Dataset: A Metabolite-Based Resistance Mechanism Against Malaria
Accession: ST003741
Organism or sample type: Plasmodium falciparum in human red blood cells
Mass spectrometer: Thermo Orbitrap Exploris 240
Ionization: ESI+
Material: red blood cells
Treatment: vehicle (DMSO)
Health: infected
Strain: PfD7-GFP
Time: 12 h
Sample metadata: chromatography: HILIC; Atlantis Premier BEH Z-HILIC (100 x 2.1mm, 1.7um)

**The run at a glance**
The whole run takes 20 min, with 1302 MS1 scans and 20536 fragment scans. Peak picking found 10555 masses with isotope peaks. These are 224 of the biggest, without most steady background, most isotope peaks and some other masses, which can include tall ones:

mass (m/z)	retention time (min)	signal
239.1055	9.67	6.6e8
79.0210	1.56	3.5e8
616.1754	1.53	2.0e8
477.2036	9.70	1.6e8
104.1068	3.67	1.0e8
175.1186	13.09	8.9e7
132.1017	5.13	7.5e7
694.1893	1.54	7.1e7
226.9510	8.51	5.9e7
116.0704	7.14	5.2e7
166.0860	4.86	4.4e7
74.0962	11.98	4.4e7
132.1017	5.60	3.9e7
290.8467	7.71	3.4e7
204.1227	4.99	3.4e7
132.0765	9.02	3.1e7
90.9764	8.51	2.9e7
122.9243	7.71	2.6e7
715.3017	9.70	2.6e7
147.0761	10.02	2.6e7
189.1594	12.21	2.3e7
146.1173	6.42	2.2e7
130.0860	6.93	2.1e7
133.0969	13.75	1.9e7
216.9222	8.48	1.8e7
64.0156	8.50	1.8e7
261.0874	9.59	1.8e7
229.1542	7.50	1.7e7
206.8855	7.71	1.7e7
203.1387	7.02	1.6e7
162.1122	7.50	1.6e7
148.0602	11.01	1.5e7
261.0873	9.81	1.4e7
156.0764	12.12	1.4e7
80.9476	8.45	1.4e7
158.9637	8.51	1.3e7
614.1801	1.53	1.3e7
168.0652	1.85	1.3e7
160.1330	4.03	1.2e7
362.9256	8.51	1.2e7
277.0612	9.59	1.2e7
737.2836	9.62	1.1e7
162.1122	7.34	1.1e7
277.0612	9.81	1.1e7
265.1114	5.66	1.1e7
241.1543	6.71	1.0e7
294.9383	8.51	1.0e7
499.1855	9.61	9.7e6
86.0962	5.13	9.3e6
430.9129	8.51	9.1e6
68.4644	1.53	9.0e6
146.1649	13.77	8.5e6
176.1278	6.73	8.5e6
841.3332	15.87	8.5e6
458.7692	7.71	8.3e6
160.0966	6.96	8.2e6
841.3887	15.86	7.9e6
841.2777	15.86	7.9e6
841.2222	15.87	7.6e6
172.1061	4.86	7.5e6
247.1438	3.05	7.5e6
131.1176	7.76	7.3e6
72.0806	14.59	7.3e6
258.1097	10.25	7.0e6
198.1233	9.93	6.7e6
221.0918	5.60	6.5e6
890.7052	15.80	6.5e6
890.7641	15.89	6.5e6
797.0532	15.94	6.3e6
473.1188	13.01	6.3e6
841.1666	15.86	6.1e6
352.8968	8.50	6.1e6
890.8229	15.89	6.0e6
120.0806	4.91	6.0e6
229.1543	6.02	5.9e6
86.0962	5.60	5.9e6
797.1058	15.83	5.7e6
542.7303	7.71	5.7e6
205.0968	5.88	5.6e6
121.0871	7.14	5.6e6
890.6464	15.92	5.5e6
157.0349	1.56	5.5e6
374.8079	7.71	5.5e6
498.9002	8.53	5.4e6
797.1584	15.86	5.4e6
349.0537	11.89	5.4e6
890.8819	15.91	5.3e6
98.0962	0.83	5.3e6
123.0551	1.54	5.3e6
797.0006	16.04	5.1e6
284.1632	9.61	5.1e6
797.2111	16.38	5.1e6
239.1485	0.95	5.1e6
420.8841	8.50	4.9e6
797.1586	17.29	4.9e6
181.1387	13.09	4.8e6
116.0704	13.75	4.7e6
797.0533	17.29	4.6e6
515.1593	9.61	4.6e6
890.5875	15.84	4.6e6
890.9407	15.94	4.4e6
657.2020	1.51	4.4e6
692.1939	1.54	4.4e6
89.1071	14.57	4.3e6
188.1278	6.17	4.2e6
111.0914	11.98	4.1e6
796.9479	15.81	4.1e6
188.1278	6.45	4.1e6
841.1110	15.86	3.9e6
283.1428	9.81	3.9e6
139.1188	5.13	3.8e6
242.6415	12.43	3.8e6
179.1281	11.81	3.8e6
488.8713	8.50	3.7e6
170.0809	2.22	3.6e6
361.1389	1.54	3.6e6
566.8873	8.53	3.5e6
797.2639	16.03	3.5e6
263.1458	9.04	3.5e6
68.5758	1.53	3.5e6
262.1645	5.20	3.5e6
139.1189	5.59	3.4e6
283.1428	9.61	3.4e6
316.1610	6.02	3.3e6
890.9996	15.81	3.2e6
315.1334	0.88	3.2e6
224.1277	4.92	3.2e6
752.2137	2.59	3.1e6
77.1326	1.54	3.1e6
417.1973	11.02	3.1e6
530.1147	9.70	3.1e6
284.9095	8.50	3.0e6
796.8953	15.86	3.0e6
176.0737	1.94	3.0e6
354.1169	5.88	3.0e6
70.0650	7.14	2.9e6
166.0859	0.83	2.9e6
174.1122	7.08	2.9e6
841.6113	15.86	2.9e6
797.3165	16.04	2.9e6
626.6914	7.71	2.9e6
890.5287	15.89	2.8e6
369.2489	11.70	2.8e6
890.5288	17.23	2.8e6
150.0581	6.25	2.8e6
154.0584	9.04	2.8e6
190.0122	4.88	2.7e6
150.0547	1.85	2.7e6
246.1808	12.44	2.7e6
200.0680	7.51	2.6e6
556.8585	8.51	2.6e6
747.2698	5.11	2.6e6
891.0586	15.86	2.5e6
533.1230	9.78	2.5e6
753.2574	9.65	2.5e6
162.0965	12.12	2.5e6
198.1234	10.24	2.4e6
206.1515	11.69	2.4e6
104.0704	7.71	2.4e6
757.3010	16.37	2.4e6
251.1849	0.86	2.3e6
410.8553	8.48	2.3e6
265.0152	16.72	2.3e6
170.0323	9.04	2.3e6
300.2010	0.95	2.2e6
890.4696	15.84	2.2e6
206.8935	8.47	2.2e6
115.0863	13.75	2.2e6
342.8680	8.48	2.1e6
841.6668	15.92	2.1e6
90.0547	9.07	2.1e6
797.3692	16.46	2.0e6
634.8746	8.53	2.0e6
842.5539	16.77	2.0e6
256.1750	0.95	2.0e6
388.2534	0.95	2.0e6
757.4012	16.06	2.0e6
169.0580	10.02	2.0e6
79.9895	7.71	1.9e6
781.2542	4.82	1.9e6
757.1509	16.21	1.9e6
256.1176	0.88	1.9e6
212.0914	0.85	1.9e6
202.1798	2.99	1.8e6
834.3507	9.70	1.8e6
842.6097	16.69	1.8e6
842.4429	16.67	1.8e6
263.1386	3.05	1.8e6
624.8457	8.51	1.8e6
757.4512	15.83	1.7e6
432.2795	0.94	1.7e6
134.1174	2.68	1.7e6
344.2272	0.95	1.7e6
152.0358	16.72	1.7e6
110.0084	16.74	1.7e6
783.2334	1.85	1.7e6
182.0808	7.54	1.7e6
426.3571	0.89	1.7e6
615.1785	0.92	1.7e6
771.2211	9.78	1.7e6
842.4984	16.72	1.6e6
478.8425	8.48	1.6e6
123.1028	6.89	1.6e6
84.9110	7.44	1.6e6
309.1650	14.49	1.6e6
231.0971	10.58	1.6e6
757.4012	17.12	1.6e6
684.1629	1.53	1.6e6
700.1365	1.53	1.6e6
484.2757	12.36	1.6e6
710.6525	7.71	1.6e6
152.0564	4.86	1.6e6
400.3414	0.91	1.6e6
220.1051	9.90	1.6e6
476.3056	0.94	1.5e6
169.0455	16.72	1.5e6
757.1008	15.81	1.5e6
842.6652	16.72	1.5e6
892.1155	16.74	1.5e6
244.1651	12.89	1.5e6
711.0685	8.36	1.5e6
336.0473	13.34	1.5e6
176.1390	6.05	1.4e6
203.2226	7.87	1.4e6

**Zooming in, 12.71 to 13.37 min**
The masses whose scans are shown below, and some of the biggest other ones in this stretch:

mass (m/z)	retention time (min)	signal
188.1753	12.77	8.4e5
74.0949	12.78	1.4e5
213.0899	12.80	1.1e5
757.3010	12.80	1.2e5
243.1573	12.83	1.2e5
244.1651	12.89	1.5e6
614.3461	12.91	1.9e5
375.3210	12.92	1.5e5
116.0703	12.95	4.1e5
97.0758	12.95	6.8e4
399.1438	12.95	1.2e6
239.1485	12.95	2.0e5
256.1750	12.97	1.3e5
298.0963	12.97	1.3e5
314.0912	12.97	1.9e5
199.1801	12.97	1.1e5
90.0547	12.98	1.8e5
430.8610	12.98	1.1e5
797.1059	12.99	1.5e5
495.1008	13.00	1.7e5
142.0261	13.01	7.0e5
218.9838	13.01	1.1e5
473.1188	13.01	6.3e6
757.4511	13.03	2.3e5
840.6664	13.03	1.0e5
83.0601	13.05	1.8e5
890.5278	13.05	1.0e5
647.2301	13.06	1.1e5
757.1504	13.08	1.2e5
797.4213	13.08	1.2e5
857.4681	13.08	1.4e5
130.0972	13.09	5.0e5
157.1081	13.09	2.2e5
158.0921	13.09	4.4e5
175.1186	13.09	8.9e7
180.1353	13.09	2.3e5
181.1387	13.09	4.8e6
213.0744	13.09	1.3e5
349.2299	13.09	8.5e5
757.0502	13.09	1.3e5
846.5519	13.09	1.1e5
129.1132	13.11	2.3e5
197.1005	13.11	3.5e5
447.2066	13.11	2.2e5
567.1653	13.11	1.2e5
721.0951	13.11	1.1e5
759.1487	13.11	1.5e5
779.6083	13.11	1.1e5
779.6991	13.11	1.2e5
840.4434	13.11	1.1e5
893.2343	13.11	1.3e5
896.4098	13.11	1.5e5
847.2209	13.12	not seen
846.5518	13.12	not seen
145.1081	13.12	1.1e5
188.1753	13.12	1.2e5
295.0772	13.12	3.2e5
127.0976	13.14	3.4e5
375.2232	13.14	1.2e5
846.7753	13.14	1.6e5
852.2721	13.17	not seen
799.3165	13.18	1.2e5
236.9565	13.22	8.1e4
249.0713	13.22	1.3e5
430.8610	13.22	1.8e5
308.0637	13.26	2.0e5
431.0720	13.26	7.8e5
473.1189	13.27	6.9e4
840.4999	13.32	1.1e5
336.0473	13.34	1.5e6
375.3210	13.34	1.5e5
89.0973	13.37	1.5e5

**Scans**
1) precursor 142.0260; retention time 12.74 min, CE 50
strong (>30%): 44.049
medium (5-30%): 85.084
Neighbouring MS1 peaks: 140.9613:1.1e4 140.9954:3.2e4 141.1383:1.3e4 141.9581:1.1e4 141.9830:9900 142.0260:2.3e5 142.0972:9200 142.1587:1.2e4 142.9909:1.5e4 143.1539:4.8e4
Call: [M+H]+ of C2H8NO4P; best candidate, uncertain: Ethanolamine phosphate, NCCOP(=O)(O)O. This scan alone may not settle the call. Confidence 0.56.
Structure candidates for C2H8NO4P [M+H]+, most likely first: Ethanolamine phosphate, NCCOP(=O)(O)O: 0.56 | none of these: 0.44
Annotated peaks: 44.049 = C2H6N+ loss of H3PO4

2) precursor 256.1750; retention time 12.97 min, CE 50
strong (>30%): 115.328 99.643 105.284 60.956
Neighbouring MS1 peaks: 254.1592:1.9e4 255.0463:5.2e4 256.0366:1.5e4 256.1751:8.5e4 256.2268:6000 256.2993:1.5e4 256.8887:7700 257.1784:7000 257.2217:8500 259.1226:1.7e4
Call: Tentative composition C10H26NO6+. This ion alone may not settle the call. Some main peaks are unassigned, so the spectrum may be mixed.

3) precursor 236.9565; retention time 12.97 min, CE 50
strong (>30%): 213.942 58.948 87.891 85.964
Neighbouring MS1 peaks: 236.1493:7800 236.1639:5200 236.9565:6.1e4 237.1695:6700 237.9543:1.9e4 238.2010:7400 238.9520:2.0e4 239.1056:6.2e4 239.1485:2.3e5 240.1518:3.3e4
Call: Likely inorganic or metal-containing ion. Confidence 0.65.

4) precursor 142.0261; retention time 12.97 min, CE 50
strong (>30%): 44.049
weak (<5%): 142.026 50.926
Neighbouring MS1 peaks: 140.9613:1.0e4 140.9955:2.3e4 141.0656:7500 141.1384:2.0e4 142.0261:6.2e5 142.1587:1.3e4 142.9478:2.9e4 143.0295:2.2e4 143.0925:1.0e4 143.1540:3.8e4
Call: Ion formula C2H9NO4P+; adduct and structure open. This scan alone may not settle the call. Confidence 0.98.
Structure candidates for C2H8NO4P [M+H]+, most likely first: Ethanolamine phosphate, NCCOP(=O)(O)O: 0.19 | none of these: 0.81
Annotated peaks: 44.049 = C2H6N+ loss of H3PO4 | 142.026 = C2H9NO4P+ precursor

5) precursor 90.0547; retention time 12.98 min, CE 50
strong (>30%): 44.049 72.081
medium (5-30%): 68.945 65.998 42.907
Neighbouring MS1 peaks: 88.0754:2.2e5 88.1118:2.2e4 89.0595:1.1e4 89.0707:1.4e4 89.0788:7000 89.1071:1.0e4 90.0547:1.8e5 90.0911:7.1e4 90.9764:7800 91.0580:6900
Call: Likely formula C3H7NO2 ([M+H]+, ion C3H8NO2+). Confidence 0.83.
Structure candidates for C3H7NO2 [M+H]+, most likely first: Sarcosine, CNCC(=O)O: 0.36 | beta-Alanine, NCCC(=O)O: 0.04 | none of these: 0.60
Annotated peaks: 44.049 = C2H6N+ loss of CH2O2

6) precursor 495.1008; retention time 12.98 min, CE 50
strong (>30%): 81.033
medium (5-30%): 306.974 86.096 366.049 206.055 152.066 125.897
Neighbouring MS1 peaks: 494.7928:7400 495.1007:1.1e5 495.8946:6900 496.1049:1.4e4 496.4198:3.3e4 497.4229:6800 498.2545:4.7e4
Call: Likely formula C14H26N4O10P2 ([M+Na]+, ion C14H26N4NaO10P2+). This ion alone may not settle the call. Confidence 0.73.
Annotated peaks: 81.033 = C5H5O+ | 86.096 = C5H12N+ | 152.066 = C3H10N3O4+ | 306.974 = C7H10NaO8P2+ | 366.049 = C12H18NO8P2+

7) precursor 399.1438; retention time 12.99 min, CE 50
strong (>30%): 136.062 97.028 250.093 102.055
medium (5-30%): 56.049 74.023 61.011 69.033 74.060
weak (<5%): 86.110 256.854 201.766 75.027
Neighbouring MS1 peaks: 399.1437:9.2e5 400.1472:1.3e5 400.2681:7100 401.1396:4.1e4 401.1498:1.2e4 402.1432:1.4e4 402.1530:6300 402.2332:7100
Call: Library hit: S-adenosyl-L-methionine; C15H22N6O5S; [M+H]+; C[S+](CCC(N)C(=O)[O-])CC1OC(n2cnc3c(N)ncnc32)C(O)C1O.
Annotated peaks: 56.049 = C3H6N+ | 61.011 = C2H5S+ | 74.060 = C3H8NO+ | 97.028 = C5H5O2+ | 102.055 = C4H8NO2+ | 136.062 = C5H6N5+ protonated adenine | 250.093 = C10H12N5O3+ (piece *CC1OC(n2cnc3c(N)ncnc32)C(O)C1O)

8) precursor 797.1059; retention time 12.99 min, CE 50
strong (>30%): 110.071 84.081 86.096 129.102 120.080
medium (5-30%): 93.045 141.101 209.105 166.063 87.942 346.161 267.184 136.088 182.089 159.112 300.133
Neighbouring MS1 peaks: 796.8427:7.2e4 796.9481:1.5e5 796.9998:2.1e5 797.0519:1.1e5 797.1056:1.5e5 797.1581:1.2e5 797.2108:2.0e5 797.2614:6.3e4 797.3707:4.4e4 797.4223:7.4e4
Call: Fragments with one fitting formula: 159.112 C7H15N2O2+, 129.102 C6H13N2O+, 120.080 C8H10N+, 110.071 C5H8N3+, 93.045 C5H5N2+, 86.096 C5H12N+, 84.081 C5H10N+. Possible markers: 120.080 (phenylalanine immonium), 110.071 (histidine immonium), 86.096 (leucine or isoleucine immonium). The spectrum may be mixed.

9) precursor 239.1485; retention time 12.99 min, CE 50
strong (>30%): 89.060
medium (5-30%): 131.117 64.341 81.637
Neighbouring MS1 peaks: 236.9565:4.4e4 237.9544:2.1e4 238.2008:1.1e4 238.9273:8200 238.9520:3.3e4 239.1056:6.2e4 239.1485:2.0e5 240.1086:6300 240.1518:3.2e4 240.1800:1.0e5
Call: Ion formula C10H23O6+; adduct and structure open. This scan alone may not settle the call. Confidence 0.96.
Structure candidates for C10H22O6 [M+H]+, most likely first: pentaethylene glycol, OCCOCCOCCOCCOCCO: 0.40 | none of these: 0.60
Annotated peaks: 89.060 = C4H9O2+

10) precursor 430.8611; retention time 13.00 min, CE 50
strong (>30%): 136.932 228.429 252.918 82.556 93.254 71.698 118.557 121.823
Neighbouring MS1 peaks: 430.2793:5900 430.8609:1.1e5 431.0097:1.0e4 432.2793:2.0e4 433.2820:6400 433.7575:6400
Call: Likely inorganic or metal-containing ion. This scan alone may not settle the call. Confidence 0.78.

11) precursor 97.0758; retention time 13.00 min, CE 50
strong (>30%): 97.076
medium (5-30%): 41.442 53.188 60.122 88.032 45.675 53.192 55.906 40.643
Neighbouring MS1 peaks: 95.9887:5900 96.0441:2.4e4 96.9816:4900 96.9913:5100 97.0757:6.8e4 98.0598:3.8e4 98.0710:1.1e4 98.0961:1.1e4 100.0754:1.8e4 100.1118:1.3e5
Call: Tentative composition C5H9N2+. This scan alone may not settle the call.

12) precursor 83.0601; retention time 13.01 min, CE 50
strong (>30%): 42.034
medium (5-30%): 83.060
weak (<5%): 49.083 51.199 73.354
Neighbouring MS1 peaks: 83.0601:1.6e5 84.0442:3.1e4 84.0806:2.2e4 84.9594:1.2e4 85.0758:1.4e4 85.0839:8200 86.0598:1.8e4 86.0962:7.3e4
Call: Ion formula C4H7N2+; adduct and structure open. This scan alone may not settle the call. Confidence 0.98.
Annotated peaks: 42.034 = C2H4N+ loss of C2H3N | 83.060 = C4H7N2+ precursor

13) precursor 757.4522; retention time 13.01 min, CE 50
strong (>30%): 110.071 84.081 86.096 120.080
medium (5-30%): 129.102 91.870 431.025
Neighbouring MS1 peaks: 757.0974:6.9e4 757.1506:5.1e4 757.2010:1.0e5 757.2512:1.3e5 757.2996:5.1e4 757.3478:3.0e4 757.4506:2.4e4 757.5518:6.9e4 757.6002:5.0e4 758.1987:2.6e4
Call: Fragments with one fitting formula: 129.102 C6H13N2O+, 120.080 C8H10N+, 110.071 C5H8N3+, 86.096 C5H12N+, 84.081 C5H10N+. Possible markers: 120.080 (phenylalanine immonium), 110.071 (histidine immonium), 86.096 (leucine or isoleucine immonium). The spectrum may be mixed.

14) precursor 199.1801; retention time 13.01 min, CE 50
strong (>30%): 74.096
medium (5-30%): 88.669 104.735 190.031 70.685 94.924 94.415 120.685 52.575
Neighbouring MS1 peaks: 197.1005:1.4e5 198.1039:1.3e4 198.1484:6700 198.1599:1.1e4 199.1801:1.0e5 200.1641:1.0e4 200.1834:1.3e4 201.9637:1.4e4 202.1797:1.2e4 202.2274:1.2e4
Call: Likely formula C11H22N2O ([M+H]+, ion C11H23N2O+). Some main peaks are unassigned, so the spectrum may be mixed.

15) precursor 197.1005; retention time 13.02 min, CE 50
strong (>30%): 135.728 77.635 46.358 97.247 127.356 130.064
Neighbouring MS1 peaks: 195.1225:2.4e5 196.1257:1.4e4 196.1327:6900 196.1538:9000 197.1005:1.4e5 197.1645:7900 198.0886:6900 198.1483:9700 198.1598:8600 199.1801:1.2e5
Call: Ion formula C6H14N4NaO2+; adduct and structure open. This scan alone may not settle the call. Some main peaks are unassigned, so the spectrum may be mixed.

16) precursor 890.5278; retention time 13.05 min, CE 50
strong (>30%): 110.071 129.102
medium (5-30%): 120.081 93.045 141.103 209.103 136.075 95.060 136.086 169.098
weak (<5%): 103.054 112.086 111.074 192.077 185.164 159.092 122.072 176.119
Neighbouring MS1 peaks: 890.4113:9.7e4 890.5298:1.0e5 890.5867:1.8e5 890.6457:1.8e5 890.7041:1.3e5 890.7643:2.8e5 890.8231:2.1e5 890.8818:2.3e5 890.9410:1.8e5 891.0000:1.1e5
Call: Fragments with one fitting formula: 141.103 C7H13N2O+, 136.075 C8H10NO+, 129.102 C6H13N2O+, 120.081 C8H10N+, 110.071 C5H8N3+, 95.060 C5H7N2+, 93.045 C5H5N2+. Possible markers: 120.081 (phenylalanine immonium), 110.071 (histidine immonium). The spectrum may be mixed.

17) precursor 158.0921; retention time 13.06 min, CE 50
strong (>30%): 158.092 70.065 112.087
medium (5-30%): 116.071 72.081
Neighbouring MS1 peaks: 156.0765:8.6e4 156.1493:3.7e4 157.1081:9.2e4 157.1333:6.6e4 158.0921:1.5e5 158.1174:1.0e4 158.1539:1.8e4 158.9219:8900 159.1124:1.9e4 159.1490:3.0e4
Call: Likely formula C6H11N3O2 ([M+H]+, ion C6H12N3O2+). Confidence 0.96.
Structure candidates for C6H11N3O2 [M+H]+, most likely first: 2-amino-5-(cyanoamino)pentanoic acid, N#CNCCCC(N)C(=O)O: 0.30 | NC1=NCCCC(C(=O)O)N1: 0.23 | 2-amino-2-(propyliminomethylimino)acetic acid, CCCN=CN=C(N)C(=O)O: 0.04 | none of these: 0.43
Annotated peaks: 70.065 = C4H8N+ loss of C2H4N2O2 | 72.081 = C4H10N+ loss of C2H2N2O2 | 112.087 = C5H10N3+ loss of CH2O2 | 116.071 = C5H10NO2+ loss of CH2N2 | 158.092 = C6H12N3O2+ precursor

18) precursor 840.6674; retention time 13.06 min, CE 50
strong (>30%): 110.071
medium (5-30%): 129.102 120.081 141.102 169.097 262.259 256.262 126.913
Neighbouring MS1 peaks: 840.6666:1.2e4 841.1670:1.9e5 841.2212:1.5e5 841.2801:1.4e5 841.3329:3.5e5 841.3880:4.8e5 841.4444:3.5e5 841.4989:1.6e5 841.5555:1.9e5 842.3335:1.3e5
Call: Fragments with one fitting formula: 169.097 C8H13N2O2+, 141.102 C7H13N2O+, 129.102 C6H13N2O+, 120.081 C8H10N+, 110.071 C5H8N3+. Possible markers: 120.081 (phenylalanine immonium), 110.071 (histidine immonium). The spectrum may be mixed.

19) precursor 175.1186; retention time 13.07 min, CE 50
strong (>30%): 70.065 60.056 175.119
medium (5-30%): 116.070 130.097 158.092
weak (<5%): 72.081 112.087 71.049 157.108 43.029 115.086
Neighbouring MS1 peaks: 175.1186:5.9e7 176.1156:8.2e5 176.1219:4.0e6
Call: Appears at about the same time as scan 15, and the two masses fit one molecule, C6H14N4O2, as [M+Na]+ there and [M+H]+ here. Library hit: Arginine; C6H14N4O2; [M+H]+; N=C(N)NCCCC(N)C(=O)O.
Annotated peaks: 70.065 = C4H8N+ | 71.049 = C4H7O+ | 72.081 = C4H10N+ | 112.087 = C5H10N3+ loss of CH5NO2 | 115.086 = C5H11N2O+ loss of CH4N2O | 116.070 = C5H10NO2+ (piece *CCCC(N)C(=O)O) | 130.097 = C5H12N3O+ loss of CH3NO | 158.092 = C6H12N3O2+ loss of NH3 | 175.119 = C6H15N4O2+ precursor

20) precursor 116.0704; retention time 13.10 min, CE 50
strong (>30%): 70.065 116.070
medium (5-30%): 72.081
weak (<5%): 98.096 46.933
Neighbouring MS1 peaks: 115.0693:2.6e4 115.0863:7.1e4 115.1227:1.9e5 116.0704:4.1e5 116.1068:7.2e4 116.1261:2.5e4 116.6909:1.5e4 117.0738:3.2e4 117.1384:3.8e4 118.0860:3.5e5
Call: Ion formula C5H10NO2+; adduct and structure open. Confidence 1.00. Class: Carboxylic acids and derivatives. Possibly formed in the source.
Annotated peaks: 70.065 = C4H8N+ loss of CH2O2 | 72.081 = C4H10N+ loss of CO2 | 116.070 = C5H10NO2+ precursor

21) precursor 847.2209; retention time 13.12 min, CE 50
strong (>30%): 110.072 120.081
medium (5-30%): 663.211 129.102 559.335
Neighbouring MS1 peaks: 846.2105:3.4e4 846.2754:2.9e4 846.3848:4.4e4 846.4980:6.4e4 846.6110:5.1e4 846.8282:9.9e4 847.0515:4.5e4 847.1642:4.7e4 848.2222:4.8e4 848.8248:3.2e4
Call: Fragments with one fitting formula: 129.102 C6H13N2O+, 120.081 C8H10N+, 110.072 C5H8N3+. Possible markers: 120.081 (phenylalanine immonium), 110.072 (histidine immonium).

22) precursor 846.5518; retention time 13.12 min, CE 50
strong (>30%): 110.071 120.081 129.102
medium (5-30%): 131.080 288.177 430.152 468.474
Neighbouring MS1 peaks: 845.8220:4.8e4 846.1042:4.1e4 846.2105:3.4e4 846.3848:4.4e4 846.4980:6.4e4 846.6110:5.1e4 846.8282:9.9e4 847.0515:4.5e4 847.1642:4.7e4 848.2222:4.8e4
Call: Fragments with one fitting formula: 129.102 C6H13N2O+, 120.081 C8H10N+, 110.071 C5H8N3+. Possible markers: 120.081 (phenylalanine immonium), 110.071 (histidine immonium).

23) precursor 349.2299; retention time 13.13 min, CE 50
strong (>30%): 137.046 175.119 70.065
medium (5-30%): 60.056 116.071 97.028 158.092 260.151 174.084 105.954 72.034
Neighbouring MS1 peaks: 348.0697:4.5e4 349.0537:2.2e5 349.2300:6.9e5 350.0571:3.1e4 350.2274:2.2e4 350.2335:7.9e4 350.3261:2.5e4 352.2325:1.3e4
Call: Appears at about the same time as scan 19, and the two masses fit one molecule, C6H14N4O2, as [M+H]+ there and [2M+H]+ here. That would make the ion C12H29N8O4+.
Annotated peaks: 70.065 = C4H8N+ | 97.028 = C5H5O2+ | 116.071 = C5H10NO2+ | 137.046 = C5H5N4O+ | 158.092 = C6H12N3O2+ | 175.119 = C6H15N4O2+

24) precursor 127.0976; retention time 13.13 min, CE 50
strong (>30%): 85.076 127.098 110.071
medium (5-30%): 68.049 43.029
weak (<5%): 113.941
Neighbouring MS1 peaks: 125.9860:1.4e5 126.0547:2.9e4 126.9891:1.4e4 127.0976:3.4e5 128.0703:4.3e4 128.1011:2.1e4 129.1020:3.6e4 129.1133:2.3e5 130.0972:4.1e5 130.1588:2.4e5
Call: Likely formula C5H10N4 ([M+H]+, ion C5H11N4+). Confidence 0.87.
Structure candidates for C5H10N4 [M+H]+, most likely first: 2-(3-cyanopropyl)guanidine, N#CCCCN=C(N)N: 0.49 | 5,6-dihydro-1H-pyridazine-2-carboximidamide, N=C(N)N1C=CCCN1: 0.04 | none of these: 0.47
Annotated peaks: 68.049 = C4H6N+ loss of CH5N3 | 85.076 = C4H9N2+ loss of CH2N2 | 110.071 = C5H8N3+ loss of NH3 | 127.098 = C5H11N4+ precursor

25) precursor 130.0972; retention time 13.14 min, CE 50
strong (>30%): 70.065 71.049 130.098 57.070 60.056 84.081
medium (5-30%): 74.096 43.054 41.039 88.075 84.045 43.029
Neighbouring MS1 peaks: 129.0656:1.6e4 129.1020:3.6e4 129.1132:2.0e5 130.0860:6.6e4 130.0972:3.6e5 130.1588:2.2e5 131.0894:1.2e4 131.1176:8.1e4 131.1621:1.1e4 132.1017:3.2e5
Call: Appears at about the same time as scan 19, whose fragments include this mass, so it may be a piece broken off in the ion source. From this scan alone: Ion formula C5H12N3O+; adduct and structure open. Possibly formed in the source. Confidence 0.99.
Annotated peaks: 41.039 = C3H5+ loss of C2H7N3O | 43.054 = C3H7+ loss of C2H5N3O | 57.070 = C4H9+ loss of CH3N3O | 70.065 = C4H8N+ loss of CH4N2O | 71.049 = C4H7O+ loss of CH5N3 | 74.096 = C4H12N+ loss of CN2O | 84.045 = C4H6NO+ loss of CH6N2 | 88.075 = C4H10NO+ loss of CH2N2 | 130.098 = C5H12N3O+ precursor

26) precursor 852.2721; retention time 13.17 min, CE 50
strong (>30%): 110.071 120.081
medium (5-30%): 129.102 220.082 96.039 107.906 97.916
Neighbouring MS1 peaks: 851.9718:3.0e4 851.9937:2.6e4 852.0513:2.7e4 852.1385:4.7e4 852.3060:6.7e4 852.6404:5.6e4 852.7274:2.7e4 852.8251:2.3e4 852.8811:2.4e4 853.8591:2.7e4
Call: Fragments with one fitting formula: 129.102 C6H13N2O+, 120.081 C8H10N+, 110.071 C5H8N3+. Possible markers: 120.081 (phenylalanine immonium), 110.071 (histidine immonium).

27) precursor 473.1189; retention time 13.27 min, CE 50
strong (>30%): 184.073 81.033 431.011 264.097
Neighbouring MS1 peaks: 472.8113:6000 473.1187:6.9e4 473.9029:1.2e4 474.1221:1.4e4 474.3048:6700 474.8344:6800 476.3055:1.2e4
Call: Likely formula C14H26N4O10P2 ([M+H]+, ion C14H27N4O10P2+). This scan alone may not settle the call. Confidence 0.73.
Structure candidates for C14H26N4O10P2 [M+H]+, most likely first: C[N+](C)(C)CCOP(=O)(O)OP(=O)([O-])OCC1OC(n2ccc(N)nc2=O)CC1O: 0.25 | none of these: 0.75
Annotated peaks: 81.033 = C5H5O+ | 184.073 = C5H15NO4P+ | 264.097 = C12H14N3O4+

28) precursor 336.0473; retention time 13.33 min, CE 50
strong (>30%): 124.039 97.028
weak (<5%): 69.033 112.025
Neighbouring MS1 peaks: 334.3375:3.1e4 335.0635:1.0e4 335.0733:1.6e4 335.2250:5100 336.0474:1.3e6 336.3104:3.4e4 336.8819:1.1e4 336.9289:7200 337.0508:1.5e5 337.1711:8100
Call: C11H14NO9P, seen as [M+H]+; assigned to nicotinate mononucleotide, O=C([O-])c1ccc[n+](C2OC(COP(=O)(O)O)C(O)C2O)c1. Confidence 0.95.
Structure candidates for C11H14NO9P [M+H]+, most likely first: nicotinate mononucleotide, O=C([O-])c1ccc[n+](C2OC(COP(=O)(O)O)C(O)C2O)c1: 0.95 | none of these: 0.05
Annotated peaks: 97.028 = C5H5O2+ | 124.039 = C6H6NO2+ (piece *[n+]1cccc(C(=O)[O-])c1)

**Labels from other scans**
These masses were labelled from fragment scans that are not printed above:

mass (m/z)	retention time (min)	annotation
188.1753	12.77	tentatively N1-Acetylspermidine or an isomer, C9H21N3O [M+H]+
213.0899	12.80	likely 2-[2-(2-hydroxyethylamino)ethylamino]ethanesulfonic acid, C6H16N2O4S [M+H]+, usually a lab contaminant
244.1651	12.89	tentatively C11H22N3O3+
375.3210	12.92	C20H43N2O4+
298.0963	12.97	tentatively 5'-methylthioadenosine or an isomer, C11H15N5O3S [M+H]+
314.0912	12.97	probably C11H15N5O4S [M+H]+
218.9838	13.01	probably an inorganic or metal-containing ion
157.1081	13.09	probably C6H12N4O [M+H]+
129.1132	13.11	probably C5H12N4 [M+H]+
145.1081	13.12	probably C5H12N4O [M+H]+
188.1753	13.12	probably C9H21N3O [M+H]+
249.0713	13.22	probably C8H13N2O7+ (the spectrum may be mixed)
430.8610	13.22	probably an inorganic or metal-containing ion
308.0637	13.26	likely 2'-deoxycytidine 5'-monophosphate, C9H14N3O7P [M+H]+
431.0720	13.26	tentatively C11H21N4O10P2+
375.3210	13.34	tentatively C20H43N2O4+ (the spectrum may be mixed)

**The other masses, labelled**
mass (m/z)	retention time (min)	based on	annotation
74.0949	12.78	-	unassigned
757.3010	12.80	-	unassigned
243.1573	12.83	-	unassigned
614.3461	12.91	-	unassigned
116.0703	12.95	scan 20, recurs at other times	C5H10NO2+ (perhaps background, or a peak's tail)
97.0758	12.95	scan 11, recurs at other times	tentatively C5H9N2+ (perhaps background, or a peak's tail)
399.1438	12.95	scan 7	putatively S-adenosyl-L-methionine, C15H22N6O5S [M+H]+
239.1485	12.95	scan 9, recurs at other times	probably C10H23O6+ (perhaps background, or a peak's tail)
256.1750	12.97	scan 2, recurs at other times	tentatively C10H26NO6+ (the spectrum may be mixed) (perhaps background, or a peak's tail)
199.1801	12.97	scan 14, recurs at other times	probably C11H22N2O [M+H]+ (the spectrum may be mixed) (perhaps background, or a peak's tail)
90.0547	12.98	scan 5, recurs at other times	probably C3H7NO2 [M+H]+ (perhaps background, or a peak's tail)
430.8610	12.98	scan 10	probably an inorganic or metal-containing ion
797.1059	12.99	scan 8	unassigned
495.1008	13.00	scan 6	probably C14H26N4O10P2 [M+Na]+
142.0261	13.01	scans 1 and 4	tentatively Ethanolamine phosphate, C2H8NO4P [M+H]+
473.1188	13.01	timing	probably [M+H]+ of the molecule that gives 495.1008 (C14H26N4O10P2)
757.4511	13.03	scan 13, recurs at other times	unassigned (perhaps background, or a peak's tail)
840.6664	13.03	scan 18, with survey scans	probably an isotope peak of 840.3322
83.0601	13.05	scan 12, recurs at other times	probably C4H7N2+ (perhaps background, or a peak's tail)
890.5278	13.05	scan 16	unassigned
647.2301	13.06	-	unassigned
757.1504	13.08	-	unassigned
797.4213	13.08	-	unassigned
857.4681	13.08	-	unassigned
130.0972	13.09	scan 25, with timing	C5H12N3O+, probably an in-source fragment of the molecule that gives 175.1186 (putatively Arginine)
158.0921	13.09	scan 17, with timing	probably [M+H-NH3]+ of the molecule that gives 175.1186 (putatively Arginine)
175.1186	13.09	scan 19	putatively Arginine, C6H14N4O2 [M+H]+
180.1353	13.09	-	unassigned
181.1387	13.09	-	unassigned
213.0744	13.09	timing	probably [M+K]+ of the molecule that gives 175.1186 (putatively Arginine)
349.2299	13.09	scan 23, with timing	probably [2M+H]+ of the molecule that gives 175.1186 (putatively Arginine)
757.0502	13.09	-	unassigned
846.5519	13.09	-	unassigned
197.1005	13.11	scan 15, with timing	probably [M+Na]+ of the molecule that gives 175.1186 (putatively Arginine)
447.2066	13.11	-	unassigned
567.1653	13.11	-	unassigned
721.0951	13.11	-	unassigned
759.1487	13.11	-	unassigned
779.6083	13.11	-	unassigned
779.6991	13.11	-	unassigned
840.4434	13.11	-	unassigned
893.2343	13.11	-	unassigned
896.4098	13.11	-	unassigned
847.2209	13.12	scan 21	unassigned
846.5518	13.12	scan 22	unassigned
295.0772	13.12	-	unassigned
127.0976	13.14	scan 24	probably C5H10N4 [M+H]+
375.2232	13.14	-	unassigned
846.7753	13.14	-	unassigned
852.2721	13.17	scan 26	unassigned
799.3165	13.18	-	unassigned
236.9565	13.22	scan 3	probably an inorganic or metal-containing ion
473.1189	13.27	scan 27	probably C14H26N4O10P2 [M+H]+
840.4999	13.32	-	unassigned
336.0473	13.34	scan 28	nicotinate mononucleotide, C11H14NO9P [M+H]+
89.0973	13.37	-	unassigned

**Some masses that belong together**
- At 13.00 min, 2 masses probably come from one molecule, C14H26N4O10P2: 495.1008 [M+Na]+ and 473.1188 [M+H]+.
- At 13.09 min, 6 masses probably come from one molecule, putatively Arginine (C6H14N4O2): 175.1186 [M+H]+, 197.1005 [M+Na]+, 213.0744 [M+K]+, 349.2299 [2M+H]+, 158.0921 [M+H-NH3]+ and 130.0972 fragment.